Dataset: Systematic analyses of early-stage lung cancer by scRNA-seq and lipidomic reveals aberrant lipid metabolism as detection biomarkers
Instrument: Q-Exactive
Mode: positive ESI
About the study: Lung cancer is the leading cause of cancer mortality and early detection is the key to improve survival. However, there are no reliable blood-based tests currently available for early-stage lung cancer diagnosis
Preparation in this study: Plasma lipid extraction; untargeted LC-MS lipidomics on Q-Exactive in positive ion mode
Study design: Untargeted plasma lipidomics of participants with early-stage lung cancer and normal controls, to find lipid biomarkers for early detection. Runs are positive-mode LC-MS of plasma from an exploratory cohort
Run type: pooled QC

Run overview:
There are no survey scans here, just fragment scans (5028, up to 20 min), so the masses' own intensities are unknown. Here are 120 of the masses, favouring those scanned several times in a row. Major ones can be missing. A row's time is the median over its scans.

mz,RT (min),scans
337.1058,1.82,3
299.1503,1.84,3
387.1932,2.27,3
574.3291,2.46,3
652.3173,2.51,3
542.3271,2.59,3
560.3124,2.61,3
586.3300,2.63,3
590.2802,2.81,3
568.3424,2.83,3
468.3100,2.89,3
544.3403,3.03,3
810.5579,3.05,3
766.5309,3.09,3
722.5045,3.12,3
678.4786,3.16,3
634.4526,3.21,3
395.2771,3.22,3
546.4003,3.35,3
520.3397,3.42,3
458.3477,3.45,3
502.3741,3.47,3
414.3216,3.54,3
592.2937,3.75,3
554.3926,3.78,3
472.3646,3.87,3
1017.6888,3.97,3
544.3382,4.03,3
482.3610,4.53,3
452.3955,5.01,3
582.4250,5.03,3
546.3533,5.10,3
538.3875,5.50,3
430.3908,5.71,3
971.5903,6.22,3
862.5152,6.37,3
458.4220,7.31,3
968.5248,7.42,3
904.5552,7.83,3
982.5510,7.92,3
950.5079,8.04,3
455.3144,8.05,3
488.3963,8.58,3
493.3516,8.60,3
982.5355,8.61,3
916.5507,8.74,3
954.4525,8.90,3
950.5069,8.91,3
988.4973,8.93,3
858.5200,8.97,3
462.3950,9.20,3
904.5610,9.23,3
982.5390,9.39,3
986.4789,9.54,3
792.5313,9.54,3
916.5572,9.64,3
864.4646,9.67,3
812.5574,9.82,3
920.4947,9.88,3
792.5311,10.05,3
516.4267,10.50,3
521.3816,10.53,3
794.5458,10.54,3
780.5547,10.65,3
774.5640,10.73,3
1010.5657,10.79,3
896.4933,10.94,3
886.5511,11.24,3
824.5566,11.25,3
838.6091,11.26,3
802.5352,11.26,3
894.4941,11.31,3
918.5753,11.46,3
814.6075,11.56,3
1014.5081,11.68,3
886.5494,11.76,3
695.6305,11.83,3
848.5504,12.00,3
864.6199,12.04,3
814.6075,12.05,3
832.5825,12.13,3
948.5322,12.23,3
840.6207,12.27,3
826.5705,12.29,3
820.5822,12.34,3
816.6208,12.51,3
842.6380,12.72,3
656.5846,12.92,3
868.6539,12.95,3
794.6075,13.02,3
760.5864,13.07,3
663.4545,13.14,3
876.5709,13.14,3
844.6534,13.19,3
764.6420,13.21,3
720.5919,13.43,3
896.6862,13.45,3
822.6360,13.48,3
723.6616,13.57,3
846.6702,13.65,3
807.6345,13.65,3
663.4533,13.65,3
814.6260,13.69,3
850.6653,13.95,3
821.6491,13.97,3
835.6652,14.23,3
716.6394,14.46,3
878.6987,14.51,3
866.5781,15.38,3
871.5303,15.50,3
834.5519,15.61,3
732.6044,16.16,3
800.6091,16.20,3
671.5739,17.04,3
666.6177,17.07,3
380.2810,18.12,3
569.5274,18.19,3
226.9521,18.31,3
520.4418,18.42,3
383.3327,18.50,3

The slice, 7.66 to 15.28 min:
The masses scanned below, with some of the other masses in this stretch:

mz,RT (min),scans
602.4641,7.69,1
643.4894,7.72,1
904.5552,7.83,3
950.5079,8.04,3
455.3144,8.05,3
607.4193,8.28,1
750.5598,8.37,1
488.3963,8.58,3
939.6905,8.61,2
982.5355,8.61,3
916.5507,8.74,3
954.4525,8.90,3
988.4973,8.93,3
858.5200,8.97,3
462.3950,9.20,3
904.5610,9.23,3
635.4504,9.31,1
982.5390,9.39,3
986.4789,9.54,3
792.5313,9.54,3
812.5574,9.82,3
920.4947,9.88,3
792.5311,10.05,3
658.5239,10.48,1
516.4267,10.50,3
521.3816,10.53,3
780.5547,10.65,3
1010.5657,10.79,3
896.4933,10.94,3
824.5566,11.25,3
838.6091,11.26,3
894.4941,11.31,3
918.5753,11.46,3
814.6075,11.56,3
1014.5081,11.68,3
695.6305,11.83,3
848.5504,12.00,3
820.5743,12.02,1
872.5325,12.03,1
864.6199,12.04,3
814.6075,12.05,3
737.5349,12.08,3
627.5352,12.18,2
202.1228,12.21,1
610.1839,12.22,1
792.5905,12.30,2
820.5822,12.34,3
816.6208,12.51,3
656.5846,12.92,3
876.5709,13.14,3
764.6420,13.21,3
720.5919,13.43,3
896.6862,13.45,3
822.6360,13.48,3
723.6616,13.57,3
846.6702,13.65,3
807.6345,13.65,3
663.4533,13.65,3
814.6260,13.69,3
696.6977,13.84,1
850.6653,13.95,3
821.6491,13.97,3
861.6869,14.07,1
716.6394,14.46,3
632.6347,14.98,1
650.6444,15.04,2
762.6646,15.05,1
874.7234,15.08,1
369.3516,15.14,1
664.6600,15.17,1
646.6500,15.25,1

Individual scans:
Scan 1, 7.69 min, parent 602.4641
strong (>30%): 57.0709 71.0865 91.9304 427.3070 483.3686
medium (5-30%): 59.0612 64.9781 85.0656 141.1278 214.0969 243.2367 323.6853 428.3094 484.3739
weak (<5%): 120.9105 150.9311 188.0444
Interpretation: Fragments with one fitting formula: 71.0865 C5H11+, 59.0612 C2H7N2+, 57.0709 C4H9+. No confident formula. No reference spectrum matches.

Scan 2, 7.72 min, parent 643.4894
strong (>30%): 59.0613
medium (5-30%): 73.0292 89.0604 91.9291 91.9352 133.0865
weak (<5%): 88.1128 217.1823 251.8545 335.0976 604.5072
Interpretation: Fragments with one fitting formula: 89.0604 C4H9O2+, 73.0292 C3H5O2+, 59.0613 C2H7N2+. Formula candidates: C35H67N2O8+ 0.19. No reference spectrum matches.

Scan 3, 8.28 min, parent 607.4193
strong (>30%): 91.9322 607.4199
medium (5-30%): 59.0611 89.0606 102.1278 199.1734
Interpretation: The ion is C33H60NaO8+. Another ion of the same compound would help confirm this.

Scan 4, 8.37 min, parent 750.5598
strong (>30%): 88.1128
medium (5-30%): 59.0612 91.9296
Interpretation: Fragments with one fitting formula: 88.1128 C5H14N+, 59.0612 C2H7N2+. No confident formula. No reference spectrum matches.

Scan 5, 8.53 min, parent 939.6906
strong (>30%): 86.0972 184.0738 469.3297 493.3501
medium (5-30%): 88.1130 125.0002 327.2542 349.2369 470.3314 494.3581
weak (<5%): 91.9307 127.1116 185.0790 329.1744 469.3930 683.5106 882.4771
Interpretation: Fragments with one fitting formula: 88.1130 C5H14N+, 86.0972 C5H12N+. No confident formula. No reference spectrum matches.

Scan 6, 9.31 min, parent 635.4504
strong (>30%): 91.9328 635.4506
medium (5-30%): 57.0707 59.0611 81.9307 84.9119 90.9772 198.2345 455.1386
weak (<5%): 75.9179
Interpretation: The ion is C35H64NaO8+. Another ion of the same compound would help confirm this.

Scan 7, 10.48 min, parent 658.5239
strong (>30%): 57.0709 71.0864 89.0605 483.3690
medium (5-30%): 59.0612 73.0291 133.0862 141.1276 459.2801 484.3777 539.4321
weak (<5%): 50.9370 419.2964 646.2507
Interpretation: C37H72NO8+; most likely C37H68O8 as [M+NH4]+. No structure assigned.
Fragment ions: 539.4321: C32H59O6+ | 483.3690: C28H51O6+ | 141.1276: C9H17O+ | 73.0291: C3H5O2+ | 71.0864: C5H11+ | 57.0709: C4H9+
Structure candidates for C37H68O8 [M+NH4]+, most likely first: 0.11 CCCCC(CC)C(=O)OCC(COC(=O)C(CC)CCCC)(COC(=O)C(CC)CCCC)COC(=O)C(CC)CCCC | 0.10 [2,2-bis(heptanoyloxymethyl)-3-nonanoyloxypropyl] nonanoate, CCCCCCCCC(=O)OCC(COC(=O)CCCCCC)(COC(=O)CCCCCC)COC(=O)CCCCCCCC | 0.06 CCCCCCCCC(=O)OCC(COC(=O)CCCC)(COC(=O)CCCCCCCC)COC(=O)CCCCCCCC (in silico) | 0.73 not listed

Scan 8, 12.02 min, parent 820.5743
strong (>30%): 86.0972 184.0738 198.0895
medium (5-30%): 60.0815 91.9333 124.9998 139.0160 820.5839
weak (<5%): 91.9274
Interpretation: Fragments with one fitting formula: 86.0972 C5H12N+, 60.0815 C3H10N+. No confident formula. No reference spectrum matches.

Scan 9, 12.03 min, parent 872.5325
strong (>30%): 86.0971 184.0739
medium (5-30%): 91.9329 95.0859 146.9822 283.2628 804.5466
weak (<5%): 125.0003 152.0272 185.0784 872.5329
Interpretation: Fragments with one fitting formula: 95.0859 C7H11+, 86.0971 C5H12N+. No confident formula. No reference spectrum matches.

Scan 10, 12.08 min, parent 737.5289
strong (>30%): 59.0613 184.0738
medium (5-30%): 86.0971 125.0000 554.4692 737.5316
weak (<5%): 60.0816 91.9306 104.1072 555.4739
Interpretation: Fragments with one fitting formula: 86.0971 C5H12N+, 59.0613 C2H7N2+. No confident formula. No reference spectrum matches.

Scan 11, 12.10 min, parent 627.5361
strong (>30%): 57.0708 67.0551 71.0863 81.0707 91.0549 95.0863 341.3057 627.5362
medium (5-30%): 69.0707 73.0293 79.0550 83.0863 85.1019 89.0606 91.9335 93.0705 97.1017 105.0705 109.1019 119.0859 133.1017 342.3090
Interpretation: Ion formula probably C41H71O4+.
Fragment ions: 627.5362: precursor | 341.3057: C21H41O3+ | 133.1017: C10H13+ | 119.0859: C9H11+ | 109.1019: C8H13+ | 105.0705: C8H9+ | 97.1017: C7H13+ | 95.0863: C7H11+ | 93.0705: C7H9+ | 91.0549: C7H7+ | 85.1019: C6H13+ | 83.0863: C6H11+ | 81.0707: C6H9+ | 79.0550: C6H7+ | 73.0293: C3H5O2+ | 71.0863: C5H11+ | 69.0707: C5H9+ | 67.0551: C5H7+ | 57.0708: C4H9+

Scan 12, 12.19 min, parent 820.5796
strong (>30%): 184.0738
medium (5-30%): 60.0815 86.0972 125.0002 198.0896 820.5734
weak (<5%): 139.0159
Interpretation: Ion formula probably C45H84NNaO8P+. Another ion of the same compound would help confirm this.
Fragment ions: 86.0972: C5H12N+ | 60.0815: C3H10N+

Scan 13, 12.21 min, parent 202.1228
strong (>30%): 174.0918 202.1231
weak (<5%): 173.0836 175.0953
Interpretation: Tentatively 6-ethoxy-2,4-dimethylquinoline, CCOc1ccc2nc(C)cc(C)c2c1 (C13H15NO, [M+H]+).
Fragment ions: 202.1231: precursor | 174.0918: C11H12NO+ loss of C2H4
Structure candidates for C13H15NO [M+H]+, most likely first: 0.67 6-ethoxy-2,4-dimethylquinoline, CCOc1ccc2nc(C)cc(C)c2c1 | 0.33 not listed

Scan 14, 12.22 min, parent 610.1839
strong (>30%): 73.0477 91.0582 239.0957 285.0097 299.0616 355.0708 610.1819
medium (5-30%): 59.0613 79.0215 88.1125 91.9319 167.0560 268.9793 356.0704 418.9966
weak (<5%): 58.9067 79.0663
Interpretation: Reads as siloxane background ion.

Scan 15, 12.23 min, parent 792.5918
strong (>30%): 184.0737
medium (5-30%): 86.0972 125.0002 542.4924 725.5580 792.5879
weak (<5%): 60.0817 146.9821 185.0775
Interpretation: Probably PC O-38:6, C46H82NO7P, as [M+H]+.
Fragment ions: 792.5879: precursor | 184.0737: C5H15NO4P+ | 125.0002: C2H6O4P+ | 86.0972: C5H12N+

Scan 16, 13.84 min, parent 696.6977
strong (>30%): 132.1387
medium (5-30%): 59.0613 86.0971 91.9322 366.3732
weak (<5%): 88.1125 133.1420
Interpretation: Fragments with one fitting formula: 132.1387 C7H18NO+, 86.0971 C5H12N+, 59.0613 C2H7N2+. Formula candidates: C48H90NO+ 0.15. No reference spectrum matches.

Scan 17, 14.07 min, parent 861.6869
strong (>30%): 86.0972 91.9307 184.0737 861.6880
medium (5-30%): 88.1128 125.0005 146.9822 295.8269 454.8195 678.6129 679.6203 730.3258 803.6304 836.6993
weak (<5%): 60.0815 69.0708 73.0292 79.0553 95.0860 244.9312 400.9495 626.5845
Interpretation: A weak lead: SM 46:6;O2, C51H93N2O6P, [M+H]+.
Fragment ions: 861.6880: precursor | 803.6304: C49H88O6P+ loss of C2H6N2 | 184.0737: C5H15NO4P+ | 125.0005: C2H6O4P+ | 95.0860: C7H11+ | 88.1128: C5H14N+ | 86.0972: C5H12N+ | 73.0292: C3H5O2+ | 69.0708: C5H9+

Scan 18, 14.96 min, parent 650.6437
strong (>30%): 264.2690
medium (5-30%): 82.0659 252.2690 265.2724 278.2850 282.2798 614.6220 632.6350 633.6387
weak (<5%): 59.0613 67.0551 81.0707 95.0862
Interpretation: [M+H]+ of Cer 18:1;O2/24:0, C42H83NO3 (rule-based lipid annotation).
Fragment ions: 632.6350: C42H82NO2+ loss of H2O | 282.2798: C18H36NO+ | 278.2850: C19H36N+ | 264.2690: C18H34N+ | 252.2690: C17H34N+ | 82.0659: C5H8N+

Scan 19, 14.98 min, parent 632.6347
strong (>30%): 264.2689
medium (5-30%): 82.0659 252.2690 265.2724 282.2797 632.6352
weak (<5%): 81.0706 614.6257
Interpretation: Appears at about the same time as scan 18, and together they fit one molecule, C42H83NO3, as [M+H]+ there and [M+H-H2O]+ here. That would make the ion C42H82NO2+.
Fragment ions: 632.6352: precursor | 282.2797: C18H36NO+ | 264.2689: C18H34N+ | 252.2690: C17H34N+ | 82.0659: C5H8N+

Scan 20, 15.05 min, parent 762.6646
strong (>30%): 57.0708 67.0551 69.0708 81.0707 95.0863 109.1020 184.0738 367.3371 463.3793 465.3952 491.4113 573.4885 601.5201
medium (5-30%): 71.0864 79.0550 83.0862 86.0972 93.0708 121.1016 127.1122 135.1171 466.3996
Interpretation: Precursor ion composition C47H88NO6+; no structure assigned.
Fragment ions: 601.5201: C39H69O4+ | 573.4885: C37H65O4+ | 491.4113: C31H55O4+ | 465.3952: C29H53O4+ | 463.3793: C29H51O4+ | 367.3371: C27H43+ | 135.1171: C10H15+ | 127.1122: C8H15O+ | 121.1016: C9H13+ | 109.1020: C8H13+ | 95.0863: C7H11+ | 93.0708: C7H9+ | 86.0972: C5H12N+ | 83.0862: C6H11+ | 81.0707: C6H9+ | 79.0550: C6H7+ | 71.0864: C5H11+ | 69.0708: C5H9+ | 67.0551: C5H7+ | 57.0708: C4H9+

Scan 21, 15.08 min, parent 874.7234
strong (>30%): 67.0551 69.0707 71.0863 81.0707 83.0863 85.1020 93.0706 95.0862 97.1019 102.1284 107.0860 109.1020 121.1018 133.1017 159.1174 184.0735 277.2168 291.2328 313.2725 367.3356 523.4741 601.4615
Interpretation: Lipid: PC 42:0 (C50H100NO8P, [M+H]+).
Fragment ions: 601.4615: C34H66O6P+ | 523.4741: C33H63O4+ | 367.3356: C27H43+ | 291.2328: C19H31O2+ | 277.2168: C18H29O2+ | 184.0735: C5H15NO4P+ | 159.1174: C12H15+ | 133.1017: C10H13+ | 121.1018: C9H13+ | 109.1020: C8H13+ | 107.0860: C8H11+ | 102.1284: C6H16N+ | 97.1019: C7H13+ | 95.0862: C7H11+ | 93.0706: C7H9+ | 85.1020: C6H13+ | 83.0863: C6H11+ | 81.0707: C6H9+ | 71.0863: C5H11+ | 69.0707: C5H9+ | 67.0551: C5H7+

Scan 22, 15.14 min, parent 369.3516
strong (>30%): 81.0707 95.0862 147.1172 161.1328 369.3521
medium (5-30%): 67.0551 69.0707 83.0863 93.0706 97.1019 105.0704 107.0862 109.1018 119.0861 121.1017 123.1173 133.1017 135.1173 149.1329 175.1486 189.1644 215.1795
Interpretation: The ion is C27H45+. Class: Steroids and steroid derivatives.
Fragment ions: 369.3521: precursor | 215.1795: C16H23+ | 189.1644: C14H21+ | 175.1486: C13H19+ | 161.1328: C12H17+ | 149.1329: C11H17+ | 147.1172: C11H15+ | 135.1173: C10H15+ | 133.1017: C10H13+ | 123.1173: C9H15+ | 121.1017: C9H13+ | 119.0861: C9H11+ | 109.1018: C8H13+ | 107.0862: C8H11+ | 105.0704: C8H9+ | 97.1019: C7H13+ | 95.0862: C7H11+ | 93.0706: C7H9+ | 83.0863: C6H11+ | 81.0707: C6H9+ | 69.0707: C5H9+ | 67.0551: C5H7+

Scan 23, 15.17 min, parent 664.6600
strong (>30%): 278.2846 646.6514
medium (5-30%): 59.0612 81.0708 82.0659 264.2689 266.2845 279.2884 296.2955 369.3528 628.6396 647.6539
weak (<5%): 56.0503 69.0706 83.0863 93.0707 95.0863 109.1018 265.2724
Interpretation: C43H86NO3+; most likely C43H85NO3 as [M+H]+. No structure assigned. Class: Sphingolipids.
Fragment ions: 646.6514: C43H84NO2+ loss of H2O | 628.6396: C43H82NO+ loss of 2 H2O | 296.2955: C19H38NO+ | 278.2846: C19H36N+ | 266.2845: C18H36N+ | 264.2689: C18H34N+ | 95.0863: C7H11+ | 82.0659: C5H8N+ | 81.0708: C6H9+

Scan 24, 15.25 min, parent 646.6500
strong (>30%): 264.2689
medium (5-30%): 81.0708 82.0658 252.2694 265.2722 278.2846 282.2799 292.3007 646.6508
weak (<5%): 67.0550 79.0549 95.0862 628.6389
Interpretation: Elutes with scan 23, and together they fit one molecule, C43H85NO3, as [M+H]+ there and [M+H-H2O]+ here. Lipid: Cer 18:1;O2/25:0 (C43H85NO3, [M+H-H2O]+).
Fragment ions: 646.6508: precursor | 628.6389: C43H82NO+ loss of H2O | 292.3007: C20H38N+ | 282.2799: C18H36NO+ | 278.2846: C19H36N+ | 264.2689: C18H34N+ | 252.2694: C17H34N+ | 95.0862: C7H11+ | 82.0658: C5H8N+ | 81.0708: C6H9+

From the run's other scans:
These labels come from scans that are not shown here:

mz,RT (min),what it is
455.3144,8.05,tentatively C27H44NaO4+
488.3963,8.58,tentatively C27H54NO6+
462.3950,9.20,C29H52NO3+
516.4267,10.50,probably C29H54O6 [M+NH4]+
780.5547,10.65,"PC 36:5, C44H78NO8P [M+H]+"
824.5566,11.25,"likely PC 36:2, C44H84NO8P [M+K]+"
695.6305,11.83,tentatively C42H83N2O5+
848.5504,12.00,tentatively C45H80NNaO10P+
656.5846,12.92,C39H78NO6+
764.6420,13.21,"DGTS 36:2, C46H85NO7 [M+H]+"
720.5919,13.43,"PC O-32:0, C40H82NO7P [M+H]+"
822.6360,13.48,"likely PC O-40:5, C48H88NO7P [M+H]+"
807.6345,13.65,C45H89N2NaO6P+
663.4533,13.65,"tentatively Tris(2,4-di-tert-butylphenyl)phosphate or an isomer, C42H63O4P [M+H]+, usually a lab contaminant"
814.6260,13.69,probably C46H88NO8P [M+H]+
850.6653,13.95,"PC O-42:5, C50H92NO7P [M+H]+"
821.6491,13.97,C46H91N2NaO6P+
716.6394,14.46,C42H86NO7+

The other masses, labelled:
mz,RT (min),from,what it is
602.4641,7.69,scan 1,unlabelled
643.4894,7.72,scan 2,unlabelled
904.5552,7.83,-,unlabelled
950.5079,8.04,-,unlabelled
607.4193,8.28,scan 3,probably C33H60NaO8+
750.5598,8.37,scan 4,unlabelled
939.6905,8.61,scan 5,unlabelled
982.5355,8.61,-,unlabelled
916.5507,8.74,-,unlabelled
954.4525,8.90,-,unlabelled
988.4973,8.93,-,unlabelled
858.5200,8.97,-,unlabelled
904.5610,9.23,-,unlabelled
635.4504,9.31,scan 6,probably C35H64NaO8+
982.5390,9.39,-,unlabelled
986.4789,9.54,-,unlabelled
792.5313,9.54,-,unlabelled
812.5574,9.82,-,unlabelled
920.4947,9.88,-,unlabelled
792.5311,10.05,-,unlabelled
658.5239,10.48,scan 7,probably C37H68O8 [M+NH4]+
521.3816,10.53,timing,probably [M+Na]+ of the molecule that gives 516.4267 (C29H54O6)
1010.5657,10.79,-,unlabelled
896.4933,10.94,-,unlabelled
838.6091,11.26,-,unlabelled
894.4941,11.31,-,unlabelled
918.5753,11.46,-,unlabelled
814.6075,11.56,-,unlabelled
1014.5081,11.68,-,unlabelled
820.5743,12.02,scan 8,unlabelled
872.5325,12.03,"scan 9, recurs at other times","unlabelled (perhaps background, or a peak's tail)"
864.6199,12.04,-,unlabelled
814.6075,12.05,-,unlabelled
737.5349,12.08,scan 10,unlabelled
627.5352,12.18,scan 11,tentatively C41H71O4+
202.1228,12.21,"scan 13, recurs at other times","tentatively 6-ethoxy-2,4-dimethylquinoline, C13H15NO [M+H]+ (perhaps background, or a peak's tail)"
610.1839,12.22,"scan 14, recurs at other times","probably a siloxane background ion (perhaps background, or a peak's tail)"
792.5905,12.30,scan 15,"likely PC O-38:6, C46H82NO7P [M+H]+"
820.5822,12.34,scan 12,tentatively C45H84NNaO8P+
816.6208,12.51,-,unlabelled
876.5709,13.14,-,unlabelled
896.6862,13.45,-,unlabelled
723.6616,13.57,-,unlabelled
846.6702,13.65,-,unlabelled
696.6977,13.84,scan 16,unlabelled
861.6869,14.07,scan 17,"tentatively SM 46:6;O2, C51H93N2O6P [M+H]+"
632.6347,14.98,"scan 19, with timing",probably [M+H-H2O]+ of the molecule that gives 650.6444 (Cer 18:1;O2/24:0)
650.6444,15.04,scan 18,"Cer 18:1;O2/24:0, C42H83NO3 [M+H]+"
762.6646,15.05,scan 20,C47H88NO6+
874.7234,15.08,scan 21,"PC 42:0, C50H100NO8P [M+H]+"
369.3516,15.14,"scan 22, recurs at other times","C27H45+ (perhaps background, or a peak's tail)"
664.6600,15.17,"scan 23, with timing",probably [M+H]+ of the molecule that gives 646.6500 (Cer 18:1;O2/25:0)
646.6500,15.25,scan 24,"Cer 18:1;O2/25:0, C43H85NO3 [M+H-H2O]+"

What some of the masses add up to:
- At 10.50 min, 2 masses probably come from one molecule, C29H54O6: 516.4267 [M+NH4]+ and 521.3816 [M+Na]+.
- At 15.04 min, 2 masses probably come from one molecule, Cer 18:1;O2/24:0 (C42H83NO3): 650.6444 [M+H]+ and 632.6347 [M+H-H2O]+.
- At 15.25 min, 2 masses probably come from one molecule, Cer 18:1;O2/25:0 (C43H85NO3): 646.6500 [M+H-H2O]+ and 664.6600 [M+H]+.